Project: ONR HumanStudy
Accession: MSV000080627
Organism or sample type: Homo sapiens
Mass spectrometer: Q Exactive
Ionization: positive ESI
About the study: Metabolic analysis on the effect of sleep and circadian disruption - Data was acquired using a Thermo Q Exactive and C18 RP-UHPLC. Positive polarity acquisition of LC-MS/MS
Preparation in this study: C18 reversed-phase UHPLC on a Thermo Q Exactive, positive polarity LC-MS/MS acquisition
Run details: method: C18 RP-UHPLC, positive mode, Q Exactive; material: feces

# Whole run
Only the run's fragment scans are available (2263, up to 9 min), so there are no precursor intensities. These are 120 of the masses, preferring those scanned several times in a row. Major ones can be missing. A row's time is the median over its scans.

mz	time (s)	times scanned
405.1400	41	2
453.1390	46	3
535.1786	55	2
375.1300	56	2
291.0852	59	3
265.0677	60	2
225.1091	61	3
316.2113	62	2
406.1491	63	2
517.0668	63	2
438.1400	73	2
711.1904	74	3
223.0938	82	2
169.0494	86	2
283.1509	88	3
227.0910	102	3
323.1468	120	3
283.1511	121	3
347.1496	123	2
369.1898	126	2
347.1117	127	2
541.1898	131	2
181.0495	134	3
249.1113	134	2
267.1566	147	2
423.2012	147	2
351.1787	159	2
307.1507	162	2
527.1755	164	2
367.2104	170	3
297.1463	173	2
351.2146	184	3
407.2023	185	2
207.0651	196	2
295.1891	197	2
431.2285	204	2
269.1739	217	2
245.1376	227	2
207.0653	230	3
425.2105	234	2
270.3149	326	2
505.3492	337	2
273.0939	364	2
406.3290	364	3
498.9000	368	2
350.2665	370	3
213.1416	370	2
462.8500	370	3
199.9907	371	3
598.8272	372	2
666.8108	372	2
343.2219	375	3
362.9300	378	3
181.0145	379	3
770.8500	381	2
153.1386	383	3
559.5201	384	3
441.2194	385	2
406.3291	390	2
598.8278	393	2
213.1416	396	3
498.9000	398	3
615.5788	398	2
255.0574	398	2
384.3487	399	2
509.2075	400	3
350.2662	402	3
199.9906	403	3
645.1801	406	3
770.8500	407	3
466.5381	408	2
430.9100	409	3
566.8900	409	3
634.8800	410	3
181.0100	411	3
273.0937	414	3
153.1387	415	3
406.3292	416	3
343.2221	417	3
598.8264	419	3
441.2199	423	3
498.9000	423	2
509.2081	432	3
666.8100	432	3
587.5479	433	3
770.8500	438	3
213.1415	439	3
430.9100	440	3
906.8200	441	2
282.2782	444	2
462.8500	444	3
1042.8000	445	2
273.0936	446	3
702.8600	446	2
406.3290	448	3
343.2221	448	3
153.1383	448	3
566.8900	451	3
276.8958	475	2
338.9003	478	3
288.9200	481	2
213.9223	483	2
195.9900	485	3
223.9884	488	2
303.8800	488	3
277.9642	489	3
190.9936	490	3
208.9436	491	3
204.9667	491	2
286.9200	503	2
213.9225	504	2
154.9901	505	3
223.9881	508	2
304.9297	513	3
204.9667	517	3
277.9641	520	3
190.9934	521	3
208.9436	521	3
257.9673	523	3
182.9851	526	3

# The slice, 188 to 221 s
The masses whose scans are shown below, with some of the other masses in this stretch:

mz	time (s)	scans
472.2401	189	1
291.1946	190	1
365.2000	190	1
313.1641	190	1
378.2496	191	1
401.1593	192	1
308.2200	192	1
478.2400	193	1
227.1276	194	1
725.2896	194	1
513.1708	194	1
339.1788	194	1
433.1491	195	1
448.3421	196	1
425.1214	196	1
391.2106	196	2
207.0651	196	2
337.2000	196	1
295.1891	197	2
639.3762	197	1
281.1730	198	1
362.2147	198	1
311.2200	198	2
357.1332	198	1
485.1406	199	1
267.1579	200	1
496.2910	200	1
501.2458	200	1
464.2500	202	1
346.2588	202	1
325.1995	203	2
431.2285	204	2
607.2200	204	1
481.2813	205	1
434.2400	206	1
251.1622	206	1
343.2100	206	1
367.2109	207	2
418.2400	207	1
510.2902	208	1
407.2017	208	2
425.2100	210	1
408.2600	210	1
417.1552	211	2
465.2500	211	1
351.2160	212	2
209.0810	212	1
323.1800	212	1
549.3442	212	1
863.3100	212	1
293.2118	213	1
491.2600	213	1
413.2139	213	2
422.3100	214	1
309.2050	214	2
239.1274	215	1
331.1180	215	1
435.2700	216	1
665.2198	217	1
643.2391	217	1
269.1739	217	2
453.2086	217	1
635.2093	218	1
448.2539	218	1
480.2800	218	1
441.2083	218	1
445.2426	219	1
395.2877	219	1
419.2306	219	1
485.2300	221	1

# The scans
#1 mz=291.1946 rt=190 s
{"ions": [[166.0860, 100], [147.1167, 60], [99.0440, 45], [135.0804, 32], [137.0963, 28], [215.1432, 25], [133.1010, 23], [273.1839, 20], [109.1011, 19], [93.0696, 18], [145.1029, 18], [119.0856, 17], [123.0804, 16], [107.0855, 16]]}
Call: C18H27O3+; most likely C18H26O3 as [M+H]+. No structure assigned. Estimated probability 0.93.
Assigned peaks:
- 273.1839 = C18H25O2+ (loss of H2O)
- 215.1432 = C15H19O+ (loss of C3H8O2)
- 147.1167 = C11H15+ (loss of C7H12O3)
- 137.0963 = C9H13O+ (loss of C9H14O2)
- 135.0804 = C9H11O+ (loss of C9H16O2)
- 133.1010 = C10H13+ (loss of C8H14O3)
- 123.0804 = C8H11O+ (loss of C10H16O2)
- 119.0856 = C9H11+ (loss of C9H16O3)
- 109.1011 = C8H13+ (loss of C10H14O3)
- 107.0855 = C8H11+ (loss of C10H16O3)
- 99.0440 = C5H7O2+ (loss of C13H20O)
- 93.0696 = C7H9+ (loss of C11H18O3)

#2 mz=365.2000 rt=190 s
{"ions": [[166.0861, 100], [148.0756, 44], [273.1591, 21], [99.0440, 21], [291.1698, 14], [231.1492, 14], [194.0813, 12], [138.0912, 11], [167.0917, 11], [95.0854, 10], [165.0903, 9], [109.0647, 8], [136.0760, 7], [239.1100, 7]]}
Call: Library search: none. Formula: undetermined. Fragments with one fitting formula: 136.0760 C8H10NO+, 95.0854 C7H11+.

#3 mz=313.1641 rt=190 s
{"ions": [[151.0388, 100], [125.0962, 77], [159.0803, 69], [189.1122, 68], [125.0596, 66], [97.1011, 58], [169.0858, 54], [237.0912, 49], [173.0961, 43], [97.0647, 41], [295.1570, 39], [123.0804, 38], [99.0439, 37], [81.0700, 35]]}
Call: C16H25O6+; most likely C16H24O6 as [M+H]+. No structure assigned. Estimated probability 0.80.
Assigned peaks:
- 189.1122 = C9H17O4+ (loss of C7H8O2)
- 169.0858 = C9H13O3+ (loss of C7H12O3)
- 159.0803 = C11H11O+
- 151.0388 = C8H7O3+ (loss of C8H18O3)
- 125.0962 = C8H13O+ (loss of C8H12O5)
- 125.0596 = C7H9O2+ (loss of C9H16O4)
- 123.0804 = C8H11O+ (loss of C8H14O5)
- 99.0439 = C5H7O2+
- 97.1011 = C7H13+
- 97.0647 = C6H9O+
- 81.0700 = C6H9+

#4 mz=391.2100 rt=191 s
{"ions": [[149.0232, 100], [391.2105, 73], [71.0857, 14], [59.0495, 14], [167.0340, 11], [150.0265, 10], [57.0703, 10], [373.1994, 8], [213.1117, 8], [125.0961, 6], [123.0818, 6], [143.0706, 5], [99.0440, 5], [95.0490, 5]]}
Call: Tentative composition C20H32NaO6+. Estimated probability 0.67.
Assigned peaks:
- 391.2105 = precursor
- 373.1994 = C20H30NaO5+ (loss of H2O)
- 213.1117 = C11H17O4+ (loss of C9H15NaO2)
- 167.0340 = C8H7O4+
- 149.0232 = C8H5O3+
- 143.0706 = C7H11O3+
- 125.0961 = C8H13O+
- 99.0440 = C5H7O2+
- 95.0490 = C6H7O+
- 71.0857 = C5H11+
- 59.0495 = C3H7O+
- 57.0703 = C4H9+

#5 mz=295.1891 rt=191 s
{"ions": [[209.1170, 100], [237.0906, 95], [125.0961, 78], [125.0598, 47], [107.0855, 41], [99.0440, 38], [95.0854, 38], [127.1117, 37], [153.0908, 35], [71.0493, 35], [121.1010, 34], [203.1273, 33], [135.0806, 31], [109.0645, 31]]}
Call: The ion is C17H27O4+. Estimated probability 0.98.
Assigned peaks:
- 209.1170 = C12H17O3+ (loss of C5H10O)
- 203.1273 = C10H19O4+ (loss of C7H8)
- 153.0908 = C9H13O2+ (loss of C8H14O2)
- 135.0806 = C9H11O+ (loss of C8H16O3)
- 127.1117 = C8H15O+ (loss of C9H12O3)
- 125.0961 = C8H13O+ (loss of C9H14O3)
- 125.0598 = C7H9O2+ (loss of C10H18O2)
- 121.1010 = C9H13+ (loss of C8H14O4)
- 109.0645 = C7H9O+ (loss of C10H18O3)
- 107.0855 = C8H11+ (loss of C9H16O4)
- 99.0440 = C5H7O2+ (loss of C12H20O2)
- 95.0854 = C7H11+
- 71.0493 = C4H7O+

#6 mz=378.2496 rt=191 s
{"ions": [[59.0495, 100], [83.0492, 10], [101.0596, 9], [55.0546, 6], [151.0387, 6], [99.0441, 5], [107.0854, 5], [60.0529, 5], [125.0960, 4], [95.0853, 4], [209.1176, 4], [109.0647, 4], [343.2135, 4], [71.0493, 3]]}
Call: C18H36NO7+; most likely C18H32O7 as [M+NH4]+. No structure assigned. Estimated probability 0.98.
Assigned peaks:
- 151.0387 = C8H7O3+
- 125.0960 = C8H13O+
- 107.0854 = C8H11+
- 101.0596 = C5H9O2+
- 99.0441 = C5H7O2+
- 95.0853 = C7H11+
- 83.0492 = C5H7O+
- 59.0495 = C3H7O+
- 55.0546 = C4H7+

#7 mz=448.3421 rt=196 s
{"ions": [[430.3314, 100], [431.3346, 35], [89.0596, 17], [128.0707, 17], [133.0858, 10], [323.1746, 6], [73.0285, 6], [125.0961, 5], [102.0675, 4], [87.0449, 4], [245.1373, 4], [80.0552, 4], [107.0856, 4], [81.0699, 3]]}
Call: The ion is C27H46NO4+. Estimated probability 1.00. Likely class: Steroids and steroid derivatives.
Assigned peaks:
- 430.3314 = C27H44NO3+ (loss of H2O)
- 128.0707 = C6H10NO2+
- 125.0961 = C8H13O+
- 73.0285 = C3H5O2+

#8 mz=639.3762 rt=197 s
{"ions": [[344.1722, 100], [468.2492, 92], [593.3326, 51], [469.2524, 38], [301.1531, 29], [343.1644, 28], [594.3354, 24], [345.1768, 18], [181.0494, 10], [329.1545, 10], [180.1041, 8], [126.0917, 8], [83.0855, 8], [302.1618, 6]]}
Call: C35H51N4O7+; most likely C35H50N4O7 as [M+H]+. No structure assigned. Estimated probability 0.90. Likely class: Tetrapyrroles and derivatives.
Assigned peaks:
- 593.3326 = C33H45N4O6+ (loss of C2H6O)
- 468.2492 = C26H34N3O5+ (loss of C9H17NO2)
- 343.1644 = C19H23N2O4+
- 329.1545 = C23H21O2+
- 301.1531 = C17H21N2O3+
- 181.0494 = C9H9O4+
- 126.0917 = C7H12NO+
- 83.0855 = C6H11+

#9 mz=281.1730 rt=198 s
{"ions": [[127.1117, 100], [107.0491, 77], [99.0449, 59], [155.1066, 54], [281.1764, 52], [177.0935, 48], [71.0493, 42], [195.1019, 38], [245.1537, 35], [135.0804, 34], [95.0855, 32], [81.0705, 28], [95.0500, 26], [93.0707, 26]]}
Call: C16H25O4+; most likely C16H24O4 as [M+H]+. No structure assigned. Estimated probability 0.91.
Assigned peaks:
- 281.1764 = precursor
- 245.1537 = C16H21O2+ (loss of 2 H2O)
- 195.1019 = C11H15O3+ (loss of C5H10O)
- 155.1066 = C9H15O2+ (loss of C7H10O2)
- 135.0804 = C9H11O+ (loss of C7H14O3)
- 127.1117 = C8H15O+ (loss of C8H10O3)
- 107.0491 = C7H7O+ (loss of C9H18O3)
- 99.0449 = C5H7O2+ (loss of C11H18O2)
- 95.0855 = C7H11+ (loss of C9H14O4)
- 95.0500 = C6H7O+ (loss of C10H18O3)
- 93.0707 = C7H9+ (loss of C9H16O4)
- 81.0705 = C6H9+
- 71.0493 = C4H7O+

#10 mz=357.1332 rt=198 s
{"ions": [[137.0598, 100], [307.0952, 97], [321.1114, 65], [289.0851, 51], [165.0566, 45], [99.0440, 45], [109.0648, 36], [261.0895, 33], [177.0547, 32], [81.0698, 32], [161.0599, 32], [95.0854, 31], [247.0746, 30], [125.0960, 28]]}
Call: The ion is C20H21O6+. Estimated probability 0.94.
Assigned peaks:
- 321.1114 = C20H17O4+ (loss of 2 H2O)
- 307.0952 = C19H15O4+
- 289.0851 = C19H13O3+
- 261.0895 = C18H13O2+
- 247.0746 = C17H11O2+
- 177.0547 = C10H9O3+ (loss of C10H12O3)
- 161.0599 = C10H9O2+ (loss of C10H12O4)
- 137.0598 = C8H9O2+
- 125.0960 = C8H13O+
- 109.0648 = C7H9O+
- 99.0440 = C5H7O2+
- 95.0854 = C7H11+
- 81.0698 = C6H9+

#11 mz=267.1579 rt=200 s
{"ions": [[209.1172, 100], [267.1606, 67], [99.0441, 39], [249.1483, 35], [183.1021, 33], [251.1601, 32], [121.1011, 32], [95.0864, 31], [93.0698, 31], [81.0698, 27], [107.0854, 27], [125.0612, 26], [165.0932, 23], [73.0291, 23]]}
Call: The ion is C15H23O4+. Estimated probability 1.00.
Structure candidates, most likely first:
- CC1=COC2OC3(C)CCC4C(C)CCC1C24OO3 as [M+H]+ 6%
- Dihydroartemisinin, CC1CCC2C(C)C(O)OC3OC4(C)CCC1C32OO4 as [M+H-H2O]+ 5%
- other 89%
Assigned peaks:
- 267.1606 = precursor
- 249.1483 = C15H21O3+ (loss of H2O)
- 209.1172 = C12H17O3+ (loss of C3H6O)
- 183.1021 = C10H15O3+ (loss of C5H8O)
- 121.1011 = C9H13+ (loss of C6H10O4)
- 107.0854 = C8H11+ (loss of C7H12O4)
- 99.0441 = C5H7O2+ (loss of C10H16O2)
- 95.0864 = C7H11+ (loss of C8H12O4)
- 93.0698 = C7H9+ (loss of C8H14O4)
- 81.0698 = C6H9+ (loss of C9H14O4)
- 73.0291 = C3H5O2+ (loss of C12H18O2)

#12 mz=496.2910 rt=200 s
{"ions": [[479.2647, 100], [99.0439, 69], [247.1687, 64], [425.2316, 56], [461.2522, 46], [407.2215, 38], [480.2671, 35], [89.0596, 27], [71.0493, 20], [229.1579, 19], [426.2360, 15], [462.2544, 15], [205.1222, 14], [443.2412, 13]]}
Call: C26H42NO8+; most likely C26H38O8 as [M+NH4]+. No structure assigned. Estimated probability 0.97.
Assigned peaks:
- 479.2647 = C26H39O8+ (loss of NH3)
- 461.2522 = C26H37O7+ (loss of H2O + NH3)
- 443.2412 = C26H35O6+ (loss of 2 H2O + NH3)
- 425.2316 = C26H33O5+
- 407.2215 = C26H31O4+
- 247.1687 = C16H23O2+
- 229.1579 = C16H21O+
- 205.1222 = C13H17O2+
- 99.0439 = C5H7O2+
- 89.0596 = C4H9O2+
- 71.0493 = C4H7O+

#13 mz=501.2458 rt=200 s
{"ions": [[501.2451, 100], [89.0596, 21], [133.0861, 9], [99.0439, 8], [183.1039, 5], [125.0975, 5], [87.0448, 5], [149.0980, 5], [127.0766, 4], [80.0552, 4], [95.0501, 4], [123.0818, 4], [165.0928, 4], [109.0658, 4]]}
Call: Comes out with scan 12, and together they fit one molecule, C26H38O8, as [M+NH4]+ there and [M+Na]+ here. The ion is then C26H38NaO8+.
Assigned peaks:
- 501.2451 = precursor
- 133.0861 = C6H13O3+
- 99.0439 = C5H7O2+
- 89.0596 = C4H9O2+
- 87.0448 = C4H7O2+

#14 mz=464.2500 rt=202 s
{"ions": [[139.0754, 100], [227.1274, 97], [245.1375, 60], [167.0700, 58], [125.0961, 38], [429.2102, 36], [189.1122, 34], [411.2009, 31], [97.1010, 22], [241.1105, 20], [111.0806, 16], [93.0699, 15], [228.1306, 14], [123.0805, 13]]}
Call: The ion is C21H38NO10+. Estimated probability 0.99.
Assigned peaks:
- 429.2102 = C21H33O9+ (loss of H2O + NH3)
- 411.2009 = C21H31O8+ (loss of 2 H2O + NH3)
- 245.1375 = C12H21O5+
- 241.1105 = C15H15NO2+•
- 227.1274 = C12H19O4+
- 189.1122 = C9H17O4+
- 167.0700 = C9H11O3+
- 139.0754 = C8H11O2+
- 125.0961 = C8H13O+
- 123.0805 = C8H11O+
- 111.0806 = C7H11O+
- 97.1010 = C7H13+
- 93.0699 = C7H9+

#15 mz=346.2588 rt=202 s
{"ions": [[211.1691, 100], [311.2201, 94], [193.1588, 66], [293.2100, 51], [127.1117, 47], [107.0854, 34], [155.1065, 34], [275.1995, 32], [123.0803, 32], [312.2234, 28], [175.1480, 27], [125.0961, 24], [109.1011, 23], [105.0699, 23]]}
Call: C18H36NO5+; most likely C18H32O5 as [M+NH4]+. No structure assigned. Estimated probability 0.92.
Assigned peaks:
- 311.2201 = C18H31O4+ (loss of H2O + NH3)
- 293.2100 = C18H29O3+ (loss of 2 H2O + NH3)
- 275.1995 = C18H27O2+
- 211.1691 = C13H23O2+ (loss of C5H13NO3)
- 175.1480 = C13H19+
- 155.1065 = C9H15O2+ (loss of C9H21NO3)
- 127.1117 = C8H15O+
- 125.0961 = C8H13O+
- 123.0803 = C8H11O+
- 109.1011 = C8H13+
- 107.0854 = C8H11+
- 105.0699 = C8H9+

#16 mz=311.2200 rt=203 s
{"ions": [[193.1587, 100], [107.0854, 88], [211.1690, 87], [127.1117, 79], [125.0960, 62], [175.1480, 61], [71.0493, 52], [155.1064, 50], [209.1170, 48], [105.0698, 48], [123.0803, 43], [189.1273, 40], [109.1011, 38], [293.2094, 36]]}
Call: Elutes with scan 15, and the two masses fit one molecule, C18H32O5, as [M+NH4]+ there and [M+H-H2O]+ here. The ion is then C18H31O4+.
Assigned peaks:
- 293.2094 = C18H29O3+ (loss of H2O)
- 211.1690 = C13H23O2+ (loss of C5H8O2)
- 209.1170 = C12H17O3+ (loss of C6H14O)
- 193.1587 = C13H21O+ (loss of C5H10O3)
- 175.1480 = C13H19+ (loss of C5H12O4)
- 155.1064 = C9H15O2+ (loss of C9H16O2)
- 127.1117 = C8H15O+ (loss of C10H16O3)
- 125.0960 = C8H13O+ (loss of C10H18O3)
- 123.0803 = C8H11O+ (loss of C10H20O3)
- 109.1011 = C8H13+
- 107.0854 = C8H11+
- 105.0698 = C8H9+
- 71.0493 = C4H7O+

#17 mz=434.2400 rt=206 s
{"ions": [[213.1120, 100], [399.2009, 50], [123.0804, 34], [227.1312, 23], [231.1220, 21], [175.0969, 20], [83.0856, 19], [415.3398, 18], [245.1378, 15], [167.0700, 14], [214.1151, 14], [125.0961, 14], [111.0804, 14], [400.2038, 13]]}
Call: The ion is C20H36NO9+. Estimated probability 0.99.
Assigned peaks:
- 399.2009 = C20H31O8+ (loss of H2O + NH3)
- 245.1378 = C12H21O5+ (loss of C8H15NO4)
- 231.1220 = C11H19O5+
- 227.1312 = C15H17NO+•
- 213.1120 = C11H17O4+
- 175.0969 = C8H15O4+
- 167.0700 = C9H11O3+
- 125.0961 = C8H13O+
- 123.0804 = C8H11O+
- 111.0804 = C7H11O+
- 83.0856 = C6H11+

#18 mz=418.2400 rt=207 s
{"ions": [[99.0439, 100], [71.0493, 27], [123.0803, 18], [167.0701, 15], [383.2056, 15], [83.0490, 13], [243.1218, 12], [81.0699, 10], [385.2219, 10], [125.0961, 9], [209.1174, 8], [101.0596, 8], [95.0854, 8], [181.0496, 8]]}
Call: C20H36NO8+; most likely C20H32O8 as [M+NH4]+. No structure assigned. Estimated probability 0.90.
Assigned peaks:
- 383.2056 = C20H31O7+ (loss of H2O + NH3)
- 243.1218 = C12H19O5+ (loss of C8H17NO3)
- 209.1174 = C12H17O3+
- 181.0496 = C9H9O4+
- 167.0701 = C9H11O3+
- 125.0961 = C8H13O+
- 123.0803 = C8H11O+
- 101.0596 = C5H9O2+
- 99.0439 = C5H7O2+
- 95.0854 = C7H11+
- 83.0490 = C5H7O+
- 81.0699 = C6H9+
- 71.0493 = C4H7O+

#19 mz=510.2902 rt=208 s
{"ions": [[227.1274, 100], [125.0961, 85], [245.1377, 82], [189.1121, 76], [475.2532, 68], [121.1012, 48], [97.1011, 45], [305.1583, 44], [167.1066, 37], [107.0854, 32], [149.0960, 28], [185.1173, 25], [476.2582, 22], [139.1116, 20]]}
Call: C23H44NO11+; most likely C23H40O11 as [M+NH4]+. No structure assigned. Estimated probability 1.00.
Assigned peaks:
- 475.2532 = C23H39O10+ (loss of H2O + NH3)
- 305.1583 = C14H25O7+
- 245.1377 = C12H21O5+
- 227.1274 = C12H19O4+
- 189.1121 = C9H17O4+
- 185.1173 = C10H17O3+
- 167.1066 = C10H15O2+
- 149.0960 = C10H13O+
- 139.1116 = C9H15O+
- 125.0961 = C8H13O+
- 121.1012 = C9H13+
- 107.0854 = C8H11+
- 97.1011 = C7H13+

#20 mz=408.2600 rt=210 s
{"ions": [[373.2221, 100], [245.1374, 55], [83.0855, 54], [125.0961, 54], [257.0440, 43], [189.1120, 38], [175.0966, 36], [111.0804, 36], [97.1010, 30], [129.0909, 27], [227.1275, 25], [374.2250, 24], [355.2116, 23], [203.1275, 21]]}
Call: C19H38NO8+; most likely C19H34O8 as [M+NH4]+. No structure assigned. Estimated probability 0.98.
Assigned peaks:
- 373.2221 = C19H33O7+ (loss of H2O + NH3)
- 355.2116 = C19H31O6+ (loss of 2 H2O + NH3)
- 245.1374 = C12H21O5+ (loss of C7H17NO3)
- 203.1275 = C10H19O4+
- 189.1120 = C9H17O4+
- 175.0966 = C8H15O4+
- 129.0909 = C7H13O2+
- 125.0961 = C8H13O+
- 111.0804 = C7H11O+
- 97.1010 = C7H13+
- 83.0855 = C6H11+

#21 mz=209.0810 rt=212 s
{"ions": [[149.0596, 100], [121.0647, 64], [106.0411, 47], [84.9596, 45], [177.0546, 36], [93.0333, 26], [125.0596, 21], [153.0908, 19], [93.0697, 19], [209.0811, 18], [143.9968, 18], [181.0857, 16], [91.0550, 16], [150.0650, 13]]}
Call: The ion is C11H13O4+. Estimated probability 1.00.
Assigned peaks:
- 209.0811 = precursor
- 181.0857 = C10H13O3+ (loss of CO)
- 177.0546 = C10H9O3+ (loss of CH4O)
- 153.0908 = C9H13O2+ (loss of C2O2)
- 149.0596 = C9H9O2+ (loss of C2H4O2)
- 125.0596 = C7H9O2+ (loss of C4H4O2)
- 121.0647 = C8H9O+ (loss of C3H4O3)
- 106.0411 = C7H6O+•
- 93.0697 = C7H9+ (loss of C4H4O4)
- 93.0333 = C6H5O+ (loss of C5H8O3)
- 91.0550 = C7H7+ (loss of C4H6O4)

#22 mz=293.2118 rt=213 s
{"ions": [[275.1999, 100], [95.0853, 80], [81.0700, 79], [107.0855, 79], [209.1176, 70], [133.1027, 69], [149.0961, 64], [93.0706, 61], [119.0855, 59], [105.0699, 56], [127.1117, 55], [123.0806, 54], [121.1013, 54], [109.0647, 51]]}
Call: The ion is C18H29O3+. Estimated probability 1.00.
Assigned peaks:
- 275.1999 = C18H27O2+ (loss of H2O)
- 209.1176 = C12H17O3+ (loss of C6H12)
- 149.0961 = C10H13O+ (loss of C8H16O2)
- 127.1117 = C8H15O+ (loss of C10H14O2)
- 123.0806 = C8H11O+ (loss of C10H18O2)
- 121.1013 = C9H13+ (loss of C9H16O3)
- 119.0855 = C9H11+ (loss of C9H18O3)
- 109.0647 = C7H9O+ (loss of C11H20O2)
- 107.0855 = C8H11+ (loss of C10H18O3)
- 105.0699 = C8H9+ (loss of C10H20O3)
- 95.0853 = C7H11+ (loss of C11H18O3)
- 93.0706 = C7H9+
- 81.0700 = C6H9+

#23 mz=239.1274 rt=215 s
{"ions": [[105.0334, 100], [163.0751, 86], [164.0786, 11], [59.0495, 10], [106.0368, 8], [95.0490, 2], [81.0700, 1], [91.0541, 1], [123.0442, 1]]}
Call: C13H19O4+; most likely C13H18O4 as [M+H]+. No structure assigned. Estimated probability 0.96. Likely class: Benzene and substituted derivatives.
Assigned peaks:
- 163.0751 = C10H11O2+ (loss of C3H8O2)
- 105.0334 = C7H5O+ (loss of C6H14O3)
- 59.0495 = C3H7O+ (loss of C10H12O3)

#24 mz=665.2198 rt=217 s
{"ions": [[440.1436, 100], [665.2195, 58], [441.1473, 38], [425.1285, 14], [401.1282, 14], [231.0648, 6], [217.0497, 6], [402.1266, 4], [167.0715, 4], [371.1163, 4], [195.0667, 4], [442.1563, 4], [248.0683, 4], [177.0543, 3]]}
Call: C33H38NaO13+; most likely C33H38O13 as [M+Na]+. No structure assigned. Estimated probability 0.93. Likely class: Furanoid lignans.
Structure candidates for C33H38O13 [M+Na]+, most likely first:
- HDPP-syringaresinol, COc1cc(C(=O)C(CO)Oc2c(OC)cc(C3OCC4C(c5cc(OC)c(O)c(OC)c5)OCC34)cc2OC)cc(OC)c1O (in silico) 23%
- other 77%
Assigned peaks:
- 665.2195 = precursor
- 231.0648 = C13H11O4+
- 217.0497 = C12H9O4+

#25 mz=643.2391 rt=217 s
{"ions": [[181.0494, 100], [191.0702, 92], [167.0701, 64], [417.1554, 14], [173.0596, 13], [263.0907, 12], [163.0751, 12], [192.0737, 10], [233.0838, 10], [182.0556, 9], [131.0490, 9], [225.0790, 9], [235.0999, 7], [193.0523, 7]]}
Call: Appears at about the same time as scan 24, and together they fit one molecule, C33H38O13, as [M+Na]+ there and [M+H]+ here. The ion is then C33H39O13+.
Assigned peaks:
- 417.1554 = C22H25O8+
- 263.0907 = C14H15O5+
- 191.0702 = C11H11O3+
- 181.0494 = C9H9O4+
- 173.0596 = C11H9O2+
- 167.0701 = C9H11O3+
- 163.0751 = C10H11O2+
- 131.0490 = C9H7O+

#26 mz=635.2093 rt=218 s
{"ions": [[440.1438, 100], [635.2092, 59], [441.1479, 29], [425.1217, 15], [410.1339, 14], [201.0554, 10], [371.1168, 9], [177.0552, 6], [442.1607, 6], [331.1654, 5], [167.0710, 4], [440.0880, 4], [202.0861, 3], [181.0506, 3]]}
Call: C32H36NaO12+; most likely C32H36O12 as [M+Na]+. No structure assigned. Estimated probability 0.96. Likely class: Furanoid lignans.
Structure candidates for C32H36O12 [M+Na]+, most likely first:
- COc1cc(C(=O)C(CO)Oc2c(OC)cc(C3OCC4C(c5cc(OC)c(O)c(OC)c5)OCC34)cc2OC)ccc1O (in silico) 16%
- other 84%
Assigned peaks:
- 635.2092 = precursor
- 331.1654 = C21H24NaO2+
- 201.0554 = C12H9O3+
- 177.0552 = C10H9O3+

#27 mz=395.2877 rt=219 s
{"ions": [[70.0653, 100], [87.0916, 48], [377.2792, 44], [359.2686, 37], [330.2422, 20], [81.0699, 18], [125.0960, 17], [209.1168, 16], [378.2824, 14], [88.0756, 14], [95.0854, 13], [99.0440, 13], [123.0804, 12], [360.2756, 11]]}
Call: C22H39N2O4+; most likely C22H38N2O4 as [M+H]+. No structure assigned. This scan alone may not settle the call. Estimated probability 0.72.
Assigned peaks:
- 377.2792 = C22H37N2O3+ (loss of H2O)
- 360.2756 = C22H36N2O2+•
- 359.2686 = C22H35N2O2+ (loss of 2 H2O)
- 330.2422 = C21H32NO2+
- 209.1168 = C12H17O3+ (loss of C10H22N2O)
- 125.0960 = C8H13O+
- 123.0804 = C8H11O+
- 99.0440 = C5H7O2+
- 95.0854 = C7H11+
- 88.0756 = C4H10NO+
- 87.0916 = C4H11N2+
- 81.0699 = C6H9+
- 70.0653 = C4H8N+

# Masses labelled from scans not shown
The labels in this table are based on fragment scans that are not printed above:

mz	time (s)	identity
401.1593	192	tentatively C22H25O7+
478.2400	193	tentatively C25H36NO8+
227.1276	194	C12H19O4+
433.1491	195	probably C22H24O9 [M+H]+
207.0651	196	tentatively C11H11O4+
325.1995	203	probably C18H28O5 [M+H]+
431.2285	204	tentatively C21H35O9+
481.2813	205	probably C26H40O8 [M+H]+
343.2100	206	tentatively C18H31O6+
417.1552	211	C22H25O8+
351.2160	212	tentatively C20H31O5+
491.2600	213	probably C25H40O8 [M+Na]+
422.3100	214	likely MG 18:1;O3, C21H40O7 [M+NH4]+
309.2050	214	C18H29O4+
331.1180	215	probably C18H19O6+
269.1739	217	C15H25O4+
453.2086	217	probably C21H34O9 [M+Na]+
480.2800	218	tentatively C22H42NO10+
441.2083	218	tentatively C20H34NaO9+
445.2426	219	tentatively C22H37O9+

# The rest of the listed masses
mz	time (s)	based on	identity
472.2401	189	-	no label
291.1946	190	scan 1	probably C18H26O3 [M+H]+
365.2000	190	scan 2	no label
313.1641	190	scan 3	probably C16H24O6 [M+H]+
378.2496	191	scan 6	probably C18H32O7 [M+NH4]+
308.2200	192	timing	probably [M+NH4]+ of the molecule that gives 291.1946 (C18H26O3)
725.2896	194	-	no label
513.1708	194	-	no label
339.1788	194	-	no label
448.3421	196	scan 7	C27H46NO4+
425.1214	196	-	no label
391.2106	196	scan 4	tentatively C20H32NaO6+
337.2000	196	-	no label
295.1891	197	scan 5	C17H27O4+
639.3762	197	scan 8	probably C35H50N4O7 [M+H]+
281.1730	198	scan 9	probably C16H24O4 [M+H]+
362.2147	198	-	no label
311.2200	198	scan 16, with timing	probably [M+H-H2O]+ of the molecule that gives 346.2588 (C18H32O5)
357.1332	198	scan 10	C20H21O6+
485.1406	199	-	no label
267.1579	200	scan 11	C15H23O4+
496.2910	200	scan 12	probably C26H38O8 [M+NH4]+
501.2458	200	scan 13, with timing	probably [M+Na]+ of the molecule that gives 496.2910 (C26H38O8)
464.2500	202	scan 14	C21H38NO10+
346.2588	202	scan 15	probably C18H32O5 [M+NH4]+
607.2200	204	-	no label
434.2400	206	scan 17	C20H36NO9+
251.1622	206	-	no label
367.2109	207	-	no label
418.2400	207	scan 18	probably C20H32O8 [M+NH4]+
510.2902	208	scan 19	probably C23H40O11 [M+NH4]+
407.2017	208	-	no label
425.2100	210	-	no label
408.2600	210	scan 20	probably C19H34O8 [M+NH4]+
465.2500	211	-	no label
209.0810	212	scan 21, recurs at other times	C11H13O4+ (perhaps background, or a peak's tail)
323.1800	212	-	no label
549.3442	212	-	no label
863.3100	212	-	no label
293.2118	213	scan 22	C18H29O3+
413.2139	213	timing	probably [M+Na]+ of the molecule that gives 408.2600 (C19H34O8)
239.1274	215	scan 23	probably C13H18O4 [M+H]+
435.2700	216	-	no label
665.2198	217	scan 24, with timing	probably [M+Na]+ of the molecule that gives 643.2391 (C33H38O13)
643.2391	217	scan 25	probably C33H38O13 [M+H]+
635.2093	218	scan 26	probably C32H36O12 [M+Na]+
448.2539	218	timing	probably [M+NH4]+ of the molecule that gives 453.2086 (C21H34O9)
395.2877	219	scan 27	probably C22H38N2O4 [M+H]+
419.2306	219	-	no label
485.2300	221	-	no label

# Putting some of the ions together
- At 190 s, 2 masses probably come from one molecule, C18H26O3: 291.1946 [M+H]+ and 308.2200 [M+NH4]+.
- At 200 s, 2 masses probably come from one molecule, C26H38O8: 496.2910 [M+NH4]+ and 501.2458 [M+Na]+.
- At 202 s, 2 masses probably come from one molecule, C18H32O5: 346.2588 [M+NH4]+ and 311.2200 [M+H-H2O]+.
- At 210 s, 2 masses probably come from one molecule, C19H34O8: 408.2600 [M+NH4]+ and 413.2139 [M+Na]+.
- At 217 s, 2 masses probably come from one molecule, C33H38O13: 643.2391 [M+H]+ and 665.2198 [M+Na]+.
- At 217 s, 2 masses probably come from one molecule, C21H34O9: 453.2086 [M+Na]+ and 448.2539 [M+NH4]+.